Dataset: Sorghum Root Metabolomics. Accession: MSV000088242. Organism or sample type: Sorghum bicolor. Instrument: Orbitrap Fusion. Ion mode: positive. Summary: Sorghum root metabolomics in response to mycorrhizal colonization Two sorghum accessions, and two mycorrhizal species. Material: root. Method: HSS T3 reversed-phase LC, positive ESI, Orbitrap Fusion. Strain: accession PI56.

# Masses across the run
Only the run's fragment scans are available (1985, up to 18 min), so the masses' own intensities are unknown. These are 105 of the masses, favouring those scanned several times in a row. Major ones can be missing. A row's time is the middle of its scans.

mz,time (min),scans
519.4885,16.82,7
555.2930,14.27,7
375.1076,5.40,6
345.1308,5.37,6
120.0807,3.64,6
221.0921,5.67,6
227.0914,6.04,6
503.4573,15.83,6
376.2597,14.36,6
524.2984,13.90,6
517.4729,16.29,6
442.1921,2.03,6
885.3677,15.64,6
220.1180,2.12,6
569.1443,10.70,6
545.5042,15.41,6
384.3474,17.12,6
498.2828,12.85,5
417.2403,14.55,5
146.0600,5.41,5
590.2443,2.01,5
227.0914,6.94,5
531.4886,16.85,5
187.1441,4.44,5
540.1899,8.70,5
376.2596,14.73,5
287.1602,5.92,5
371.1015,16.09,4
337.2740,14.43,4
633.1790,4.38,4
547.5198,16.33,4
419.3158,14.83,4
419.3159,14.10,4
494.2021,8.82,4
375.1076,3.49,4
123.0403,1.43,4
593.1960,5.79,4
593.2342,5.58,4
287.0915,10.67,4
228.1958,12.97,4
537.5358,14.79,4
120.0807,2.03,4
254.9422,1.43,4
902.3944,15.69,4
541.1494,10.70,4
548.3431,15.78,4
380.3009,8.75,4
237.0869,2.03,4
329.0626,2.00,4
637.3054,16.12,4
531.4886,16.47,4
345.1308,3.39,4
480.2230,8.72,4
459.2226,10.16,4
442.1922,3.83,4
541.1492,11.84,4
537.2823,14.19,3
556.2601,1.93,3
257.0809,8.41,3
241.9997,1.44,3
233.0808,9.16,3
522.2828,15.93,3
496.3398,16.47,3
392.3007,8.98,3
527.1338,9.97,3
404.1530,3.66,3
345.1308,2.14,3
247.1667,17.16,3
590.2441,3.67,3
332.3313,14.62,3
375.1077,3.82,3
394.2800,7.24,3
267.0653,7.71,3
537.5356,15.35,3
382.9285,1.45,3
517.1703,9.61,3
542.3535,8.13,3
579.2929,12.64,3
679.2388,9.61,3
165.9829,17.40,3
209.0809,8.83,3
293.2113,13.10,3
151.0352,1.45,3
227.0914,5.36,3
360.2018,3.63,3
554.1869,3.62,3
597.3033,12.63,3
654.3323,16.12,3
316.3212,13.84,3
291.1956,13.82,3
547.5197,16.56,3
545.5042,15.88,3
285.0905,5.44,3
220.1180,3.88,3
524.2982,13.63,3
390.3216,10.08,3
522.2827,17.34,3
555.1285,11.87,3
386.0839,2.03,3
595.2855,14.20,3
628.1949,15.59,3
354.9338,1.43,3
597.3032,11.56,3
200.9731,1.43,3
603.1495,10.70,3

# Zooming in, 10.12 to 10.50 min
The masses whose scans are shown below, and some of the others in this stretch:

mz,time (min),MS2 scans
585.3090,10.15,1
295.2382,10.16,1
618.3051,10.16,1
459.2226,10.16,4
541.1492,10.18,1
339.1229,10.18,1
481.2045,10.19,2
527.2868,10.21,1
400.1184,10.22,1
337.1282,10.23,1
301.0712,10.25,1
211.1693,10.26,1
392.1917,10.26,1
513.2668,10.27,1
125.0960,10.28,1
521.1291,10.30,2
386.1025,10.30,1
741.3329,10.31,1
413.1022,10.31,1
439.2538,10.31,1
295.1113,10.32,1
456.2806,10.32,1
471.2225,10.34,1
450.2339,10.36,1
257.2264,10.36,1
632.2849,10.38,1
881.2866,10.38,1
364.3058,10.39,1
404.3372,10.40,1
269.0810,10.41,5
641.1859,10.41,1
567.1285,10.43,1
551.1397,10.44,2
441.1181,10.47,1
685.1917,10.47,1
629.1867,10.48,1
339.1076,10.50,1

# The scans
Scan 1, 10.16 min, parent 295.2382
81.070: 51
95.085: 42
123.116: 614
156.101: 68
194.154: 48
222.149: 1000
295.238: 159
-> Ion C17H31N2O2+, likely [M+H]+ of C17H30N2O2; structure open.
Peak assignments:
81.070 C6H9+
95.085 C7H11+
123.116 C9H15+
156.101 C8H14NO2+
194.154 C12H20NO+
222.149 C13H20NO2+ loss of C4H11N
295.238 C17H31N2O2+ (precursor)
Structure candidates for C17H30N2O2 [M+H]+, most likely first:
CC1(C)CC(N2C(=O)CC(C(C)(C)C)C2=O)CC(C)(C)N1: 7%
CCC(C)C1CC(=O)N(C2CC(C)(C)NC(C)(C)C2)C1=O: 5%
CCCCC1CC(=O)N(C2CC(C)(C)NC(C)(C)C2)C1=O: 4%
CC(C)CC1CC(=O)N(C2CC(C)(C)NC(C)(C)C2)C1=O: 3%
not listed: 81%

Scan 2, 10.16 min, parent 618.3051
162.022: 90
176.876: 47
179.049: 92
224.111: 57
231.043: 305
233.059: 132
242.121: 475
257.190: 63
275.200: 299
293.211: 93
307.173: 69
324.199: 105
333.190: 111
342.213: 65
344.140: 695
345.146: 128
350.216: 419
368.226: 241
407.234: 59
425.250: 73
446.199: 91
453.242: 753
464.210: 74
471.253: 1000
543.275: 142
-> Ion C28H48N3O10S+, likely [M+H]+ of C28H47N3O10S; structure open. A better scan would help confirm this.
Peak assignments:
162.022 C5H8NO3S+
242.121 C12H20NO2S+
257.190 C18H25O+
275.200 C18H27O2+
293.211 C18H29O3+
324.199 C18H30NO2S+
333.190 C16H29O7+
344.140 C15H24N2O5S+•
350.216 C16H32NO7+
407.234 C22H35N2O3S+
425.250 C27H37O2S+
453.242 C19H37N2O10+
471.253 C26H37N3O3S+•
Structure candidates for C28H47N3O10S [M+H]+, most likely first:
CCCCCC(=O)C=CC(SCC(NC(=O)CCC(N)C(=O)O)C(=O)NCC(=O)O)C(O)CCCCCCCC(=O)O (in silico): 10%
not listed: 90%

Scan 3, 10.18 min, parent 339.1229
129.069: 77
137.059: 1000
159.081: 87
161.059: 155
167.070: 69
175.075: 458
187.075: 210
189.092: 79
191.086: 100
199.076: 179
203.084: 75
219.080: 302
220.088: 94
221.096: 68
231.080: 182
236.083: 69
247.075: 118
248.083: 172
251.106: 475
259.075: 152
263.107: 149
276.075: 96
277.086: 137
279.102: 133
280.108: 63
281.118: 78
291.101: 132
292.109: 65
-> The ion is C20H19O5+.
Peak assignments:
129.069 C10H9+
137.059 C8H9O2+
159.081 C11H11O+
161.059 C10H9O2+
167.070 C9H11O3+
175.075 C11H11O2+
187.075 C12H11O2+
191.086 C15H11+
199.076 C13H11O2+
203.084 C16H11+
219.080 C16H11O+
221.096 C16H13O+
231.080 C17H11O+
247.075 C17H11O2+ loss of C3H8O3
248.083 C17H12O2+•
251.106 C17H15O2+ loss of C3H4O3
259.075 C18H11O2+
279.102 C18H15O3+ loss of C2H4O2
291.101 C19H15O3+ loss of CH4O2

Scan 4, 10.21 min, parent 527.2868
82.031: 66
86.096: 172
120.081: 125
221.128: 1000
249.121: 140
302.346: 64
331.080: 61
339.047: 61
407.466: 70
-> Ion C28H39N4O6+, likely [M+H]+ of C28H38N4O6; structure open.
Peak assignments:
86.096 C5H12N+
120.081 C8H10N+
221.128 C12H17N2O2+
Structure candidates for C28H38N4O6 [M+H]+, most likely first:
CC(C)CC(NC(=O)C(Cc1ccccc1)NC(=O)C(N)C(C)O)C(=O)NC(Cc1ccccc1)C(=O)O (in silico): 9%
CCC(C)C(NC(=O)C(Cc1ccccc1)NC(=O)C(N)C(C)O)C(=O)NC(Cc1ccccc1)C(=O)O (in silico): 8%
not listed: 83%

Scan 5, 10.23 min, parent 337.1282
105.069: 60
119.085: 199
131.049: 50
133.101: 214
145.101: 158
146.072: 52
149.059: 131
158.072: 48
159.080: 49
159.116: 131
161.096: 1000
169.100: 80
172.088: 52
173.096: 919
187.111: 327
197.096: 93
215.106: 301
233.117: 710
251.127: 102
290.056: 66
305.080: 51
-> Ion C17H21O7+, likely [M+H]+ of C17H20O7; structure open.
Peak assignments:
105.069 C8H9+
119.085 C9H11+
131.049 C9H7O+
133.101 C10H13+
145.101 C11H13+
149.059 C9H9O2+
159.080 C11H11O+
159.116 C12H15+
161.096 C11H13O+
169.100 C13H13+
173.096 C12H13O+
187.111 C13H15O+
197.096 C14H13O+
215.106 C14H15O2+
233.117 C14H17O3+
251.127 C14H19O4+ loss of C3H2O3

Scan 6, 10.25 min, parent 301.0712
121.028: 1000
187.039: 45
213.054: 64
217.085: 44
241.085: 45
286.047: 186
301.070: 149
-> The ion is C16H13O6+.
Peak assignments:
121.028 C7H5O2+
187.039 C11H7O3+
213.054 C13H9O3+ loss of C3H4O3
217.085 C13H13O3+ loss of C3O3
286.047 C15H10O6+•
301.070 C16H13O6+ (precursor)

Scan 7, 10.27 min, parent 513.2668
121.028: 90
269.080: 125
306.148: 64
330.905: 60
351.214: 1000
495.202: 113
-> Neutral losses: C6H10O5 to 351.214. Formula candidates: C24H42NaO10+, score 0.26; C30H41O5S+, score 0.19. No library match.

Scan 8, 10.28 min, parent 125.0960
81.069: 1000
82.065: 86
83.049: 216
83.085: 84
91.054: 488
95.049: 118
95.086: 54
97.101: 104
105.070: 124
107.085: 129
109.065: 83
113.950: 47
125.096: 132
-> Ion C8H13O+, likely [M+H]+ of C8H12O; structure open.
Peak assignments:
81.069 C6H9+ loss of C2H4O
83.049 C5H7O+ loss of C3H6
83.085 C6H11+ loss of C2H2O
91.054 C7H7+
95.049 C6H7O+ loss of C2H6
95.086 C7H11+ loss of CH2O
97.101 C7H13+ loss of CO
107.085 C8H11+ loss of H2O
109.065 C7H9O+ loss of CH4
125.096 C8H13O+ (precursor)
Structure candidates for C8H12O [M+H]+, most likely first:
3,4-dimethyl-2-methylidenecyclopentan-1-one, C=C1C(=O)CC(C)C1C: 6%
4,4-dimethyl-2-methylidenecyclopentan-1-one, C=C1CC(C)(C)CC1=O: 4%
not listed: 90%

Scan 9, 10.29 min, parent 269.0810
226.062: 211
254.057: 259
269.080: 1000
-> Ion C16H13O4+, likely [M+H]+ of C16H12O4; structure open. Class: Flavonoids.
Peak assignments:
226.062 C14H10O3+•
254.057 C15H10O4+•
269.080 C16H13O4+ (precursor)
Structure candidates for C16H12O4 [M+H]+, most likely first:
4'-Hydroxy-3'-Methoxyflavone, COc1cc(-c2cc(=O)c3ccccc3o2)ccc1O: 7%
Trigraecum, COc1cc2c(=O)cc(-c3ccccc3)oc2cc1O: 5%
not listed: 88%

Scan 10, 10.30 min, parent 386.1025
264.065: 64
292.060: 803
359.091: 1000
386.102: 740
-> The ion is best explained as C23H16NO5+.
Peak assignments:
264.065 C16H10NO3+
292.060 C17H10NO4+ loss of C6H6O
359.091 C22H15O5+ loss of HCN
386.102 C23H16NO5+ (precursor)

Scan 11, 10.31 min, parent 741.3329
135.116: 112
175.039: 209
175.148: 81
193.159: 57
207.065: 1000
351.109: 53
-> The ion is C36H53O16+.
Peak assignments:
135.116 C10H15+
175.039 C10H7O3+
175.148 C13H19+
193.159 C13H21O+
207.065 C11H11O4+

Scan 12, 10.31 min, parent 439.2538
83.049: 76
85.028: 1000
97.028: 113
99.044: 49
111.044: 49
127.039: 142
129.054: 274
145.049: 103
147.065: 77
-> Ion C20H39O10+, likely [M+H]+ of C20H38O10; structure open. Class: Fatty Acyls.
Peak assignments:
83.049 C5H7O+
85.028 C4H5O2+
97.028 C5H5O2+
99.044 C5H7O2+
111.044 C6H7O2+
127.039 C6H7O3+
129.054 C6H9O3+
145.049 C6H9O4+
147.065 C6H11O4+
Structure candidates for C20H38O10 [M+H]+, most likely first:
CCCCCCCCOC1OC(CO)C(O)C(O)C1OC1OC(C)C(O)C(O)C1O: 11%
CCCCCCCCOC1OC(CO)C(OC2OC(C)C(O)C(O)C2O)C(O)C1O: 4%
CCCCCCCCOC1OC(COC2OC(C)C(O)C(O)C2O)C(O)C(O)C1O: 4%
CCCCCCCCOC1OC(CO)C(O)C(OC2OC(C)C(O)C(O)C2O)C1O: 3%
not listed: 78%

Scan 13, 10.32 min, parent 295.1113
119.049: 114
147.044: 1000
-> Ion C14H19N2O3S+, likely [M+H]+ of C14H18N2O3S; structure open.
Peak assignments:
119.049 C8H7O+
147.044 C9H7O2+
Structure candidates for C14H18N2O3S [M+H]+, most likely first:
O=C(C=Cc1ccc(O)cc1)NCCC(=O)NCCS (in silico): 17%
not listed: 83%

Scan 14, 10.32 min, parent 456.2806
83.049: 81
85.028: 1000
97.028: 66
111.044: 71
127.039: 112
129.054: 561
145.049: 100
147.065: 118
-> Appears at about the same time as scan 12, and together they fit one molecule, C20H38O10, as [M+H]+ there and [M+NH4]+ here. [M+NH4]+ of C20H38O10; a weak lead is CCCCCCCCOC1OC(COC2OC(C)C(O)C(O)C2O)C(O)C(O)C1O or something close to it.
Peak assignments:
83.049 C5H7O+
85.028 C4H5O2+
97.028 C5H5O2+
111.044 C6H7O2+
127.039 C6H7O3+
129.054 C6H9O3+
145.049 C6H9O4+
147.065 C6H11O4+
Structure candidates for C20H38O10 [M+NH4]+, most likely first:
CCCCCCCCOC1OC(COC2OC(C)C(O)C(O)C2O)C(O)C(O)C1O: 17%
CCCCCCCCOC1OC(CO)C(O)C(O)C1OC1OC(C)C(O)C(O)C1O: 5%
CCCCCCCCOC1OC(CO)C(OC2OC(C)C(O)C(O)C2O)C(O)C1O: 5%
CCCCCCCCOC1OC(CO)C(O)C(OC2OC(C)C(O)C(O)C2O)C1O: 4%
not listed: 69%

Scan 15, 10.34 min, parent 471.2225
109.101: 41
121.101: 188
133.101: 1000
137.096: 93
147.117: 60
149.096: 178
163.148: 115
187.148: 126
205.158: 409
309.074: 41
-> Tentative composition C23H35O10+.
Peak assignments:
109.101 C8H13+
121.101 C9H13+
133.101 C10H13+
137.096 C9H13O+
147.117 C11H15+
149.096 C10H13O+
163.148 C12H19+
187.148 C14H19+
205.158 C14H21O+

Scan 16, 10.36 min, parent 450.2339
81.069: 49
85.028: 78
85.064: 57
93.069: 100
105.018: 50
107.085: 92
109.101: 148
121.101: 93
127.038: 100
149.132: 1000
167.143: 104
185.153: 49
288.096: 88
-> Ion C20H36NO10+, likely [M+NH4]+ of C20H32O10; structure open.
Peak assignments:
81.069 C6H9+
85.028 C4H5O2+
85.064 C5H9O+
93.069 C7H9+
105.018 C3H5O4+
107.085 C8H11+
109.101 C8H13+
121.101 C9H13+
127.038 C6H7O3+
149.132 C11H17+
167.143 C11H19O+
185.153 C11H21O2+

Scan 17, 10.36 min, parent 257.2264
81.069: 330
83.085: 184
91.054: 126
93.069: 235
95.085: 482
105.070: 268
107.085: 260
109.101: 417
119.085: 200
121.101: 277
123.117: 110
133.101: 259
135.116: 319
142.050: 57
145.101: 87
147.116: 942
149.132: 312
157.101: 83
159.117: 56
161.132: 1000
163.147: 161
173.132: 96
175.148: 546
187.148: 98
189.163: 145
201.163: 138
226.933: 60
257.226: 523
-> The ion is C19H29+.
Peak assignments:
81.069 C6H9+
83.085 C6H11+
91.054 C7H7+
93.069 C7H9+
95.085 C7H11+
105.070 C8H9+
107.085 C8H11+
109.101 C8H13+
119.085 C9H11+
121.101 C9H13+
123.117 C9H15+
133.101 C10H13+
135.116 C10H15+
145.101 C11H13+
147.116 C11H15+
149.132 C11H17+
157.101 C12H13+
159.117 C12H15+ loss of C7H14
161.132 C12H17+ loss of C7H12
163.147 C12H19+ loss of C7H10
173.132 C13H17+ loss of C6H12
175.148 C13H19+ loss of C6H10
187.148 C14H19+ loss of C5H10
189.163 C14H21+ loss of C5H8
201.163 C15H21+ loss of C4H8
257.226 C19H29+ (precursor)
Structure candidates, most likely first:
Androstane-3,17-diol, CC12CCC3C(CCC4CC(O)CCC43C)C1CCC2O as [M+H-2H2O]+: 17%
CC12CCCC1C1CC=C3CC(O)CCC3(C)C1CC2 as [M+H-H2O]+: 9%
CC12CCCC=C1CCC1C2CCC2(C)C(O)CCC12 as [M+H-H2O]+: 9%
not listed: 65%

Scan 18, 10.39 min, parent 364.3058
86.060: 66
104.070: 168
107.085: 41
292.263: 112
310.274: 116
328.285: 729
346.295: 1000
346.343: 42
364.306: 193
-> Ion C19H42NO5+, likely [M+H]+ of C19H41NO5; structure open.
Peak assignments:
86.060 C4H8NO+
104.070 C4H10NO2+
107.085 C8H11+
292.263 C19H34NO+
310.274 C19H36NO2+ loss of 3 H2O
328.285 C19H38NO3+ loss of 2 H2O
346.295 C19H40NO4+ loss of H2O
364.306 C19H42NO5+ (precursor)
Structure candidates for C19H41NO5 [M+H]+, most likely first:
1-amino-11,15-dimethylheptadeca-2,4,5,13,14-pentol, CCC(C)C(O)C(O)CC(C)CCCCCC(O)C(O)CC(O)CN: 13%
not listed: 87%

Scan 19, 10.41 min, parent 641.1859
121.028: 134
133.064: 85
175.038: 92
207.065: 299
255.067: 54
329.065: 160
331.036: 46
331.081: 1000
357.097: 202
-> Tentative composition C32H33O14+.
Peak assignments:
121.028 C7H5O2+
133.064 C9H9O+
175.038 C10H7O3+
207.065 C11H11O4+
329.065 C17H13O7+
331.081 C17H15O7+
357.097 C19H17O7+

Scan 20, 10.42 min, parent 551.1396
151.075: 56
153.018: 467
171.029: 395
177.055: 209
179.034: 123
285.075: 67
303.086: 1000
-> Ion C25H27O14+, likely [M+H]+ of C25H26O14; structure open. Class: Flavonoids.
Peak assignments:
151.075 C9H11O2+
153.018 C7H5O4+
171.029 C7H7O5+
177.055 C10H9O3+
179.034 C9H7O4+
285.075 C16H13O5+
303.086 C16H15O6+
Structure candidates for C25H26O14 [M+H]+, most likely first:
COc1ccc(C2CC(=O)c3c(O)cc(OC4OC(COC(=O)CC(=O)O)C(O)C(O)C4O)cc3O2)cc1O (in silico): 19%
not listed: 81%

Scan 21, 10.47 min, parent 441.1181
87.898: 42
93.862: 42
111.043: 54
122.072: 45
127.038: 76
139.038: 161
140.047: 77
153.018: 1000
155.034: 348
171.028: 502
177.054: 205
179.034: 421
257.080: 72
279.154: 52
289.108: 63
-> Ion C23H21O9+, likely [M+H]+ of C23H20O9; structure open.
Peak assignments:
111.043 C6H7O2+
127.038 C6H7O3+
139.038 C7H7O3+
153.018 C7H5O4+
155.034 C7H7O4+
171.028 C7H7O5+
177.054 C10H9O3+
179.034 C9H7O4+
257.080 C15H13O4+

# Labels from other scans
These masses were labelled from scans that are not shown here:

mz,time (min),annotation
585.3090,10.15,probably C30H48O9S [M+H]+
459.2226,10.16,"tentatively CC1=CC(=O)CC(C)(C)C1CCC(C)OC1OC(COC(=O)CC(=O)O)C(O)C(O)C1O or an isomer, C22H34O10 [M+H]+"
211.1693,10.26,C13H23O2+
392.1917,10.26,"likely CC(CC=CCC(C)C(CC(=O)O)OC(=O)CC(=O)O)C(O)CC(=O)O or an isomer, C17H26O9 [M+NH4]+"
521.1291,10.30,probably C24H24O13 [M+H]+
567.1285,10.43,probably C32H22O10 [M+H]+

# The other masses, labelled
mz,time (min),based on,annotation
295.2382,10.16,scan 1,probably C17H30N2O2 [M+H]+
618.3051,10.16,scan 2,probably C28H47N3O10S [M+H]+
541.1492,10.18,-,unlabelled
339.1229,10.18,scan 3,C20H19O5+
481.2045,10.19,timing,probably [M+Na]+ of the molecule that gives 459.2226 (C22H34O10)
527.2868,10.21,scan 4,probably C28H38N4O6 [M+H]+
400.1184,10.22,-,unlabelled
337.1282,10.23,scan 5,probably C17H20O7 [M+H]+
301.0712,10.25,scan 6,C16H13O6+
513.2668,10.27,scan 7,unlabelled
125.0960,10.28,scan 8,probably C8H12O [M+H]+
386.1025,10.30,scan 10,C23H16NO5+
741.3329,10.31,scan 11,C36H53O16+
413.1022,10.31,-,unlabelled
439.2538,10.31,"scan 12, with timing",probably [M+H]+ of the molecule that gives 456.2806 (C20H38O10)
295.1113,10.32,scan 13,probably C14H18N2O3S [M+H]+
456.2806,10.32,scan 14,"tentatively CCCCCCCCOC1OC(COC2OC(C)C(O)C(O)C2O)C(O)C(O)C1O or an isomer, C20H38O10 [M+NH4]+"
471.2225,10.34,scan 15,tentatively C23H35O10+
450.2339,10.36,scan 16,probably C20H32O10 [M+NH4]+
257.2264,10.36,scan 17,C19H29+
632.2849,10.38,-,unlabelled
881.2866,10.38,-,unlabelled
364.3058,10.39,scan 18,probably C19H41NO5 [M+H]+
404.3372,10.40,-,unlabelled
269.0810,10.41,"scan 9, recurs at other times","probably C16H12O4 [M+H]+ (perhaps background, or a peak's tail)"
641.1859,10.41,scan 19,tentatively C32H33O14+
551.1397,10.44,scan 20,probably C25H26O14 [M+H]+
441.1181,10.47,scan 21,probably C23H20O9 [M+H]+
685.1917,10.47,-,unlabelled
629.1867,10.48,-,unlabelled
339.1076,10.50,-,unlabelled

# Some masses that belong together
- At 10.16 min, 2 masses probably come from one molecule, tentatively CC1=CC(=O)CC(C)(C)C1CCC(C)OC1OC(COC(=O)CC(=O)O)C(O)C(O)C1O or an isomer (C22H34O10): 459.2226 [M+H]+ and 481.2045 [M+Na]+.
- At 10.32 min, 2 masses probably come from one molecule, tentatively CCCCCCCCOC1OC(COC2OC(C)C(O)C(O)C2O)C(O)C(O)C1O or an isomer (C20H38O10): 456.2806 [M+NH4]+ and 439.2538 [M+H]+.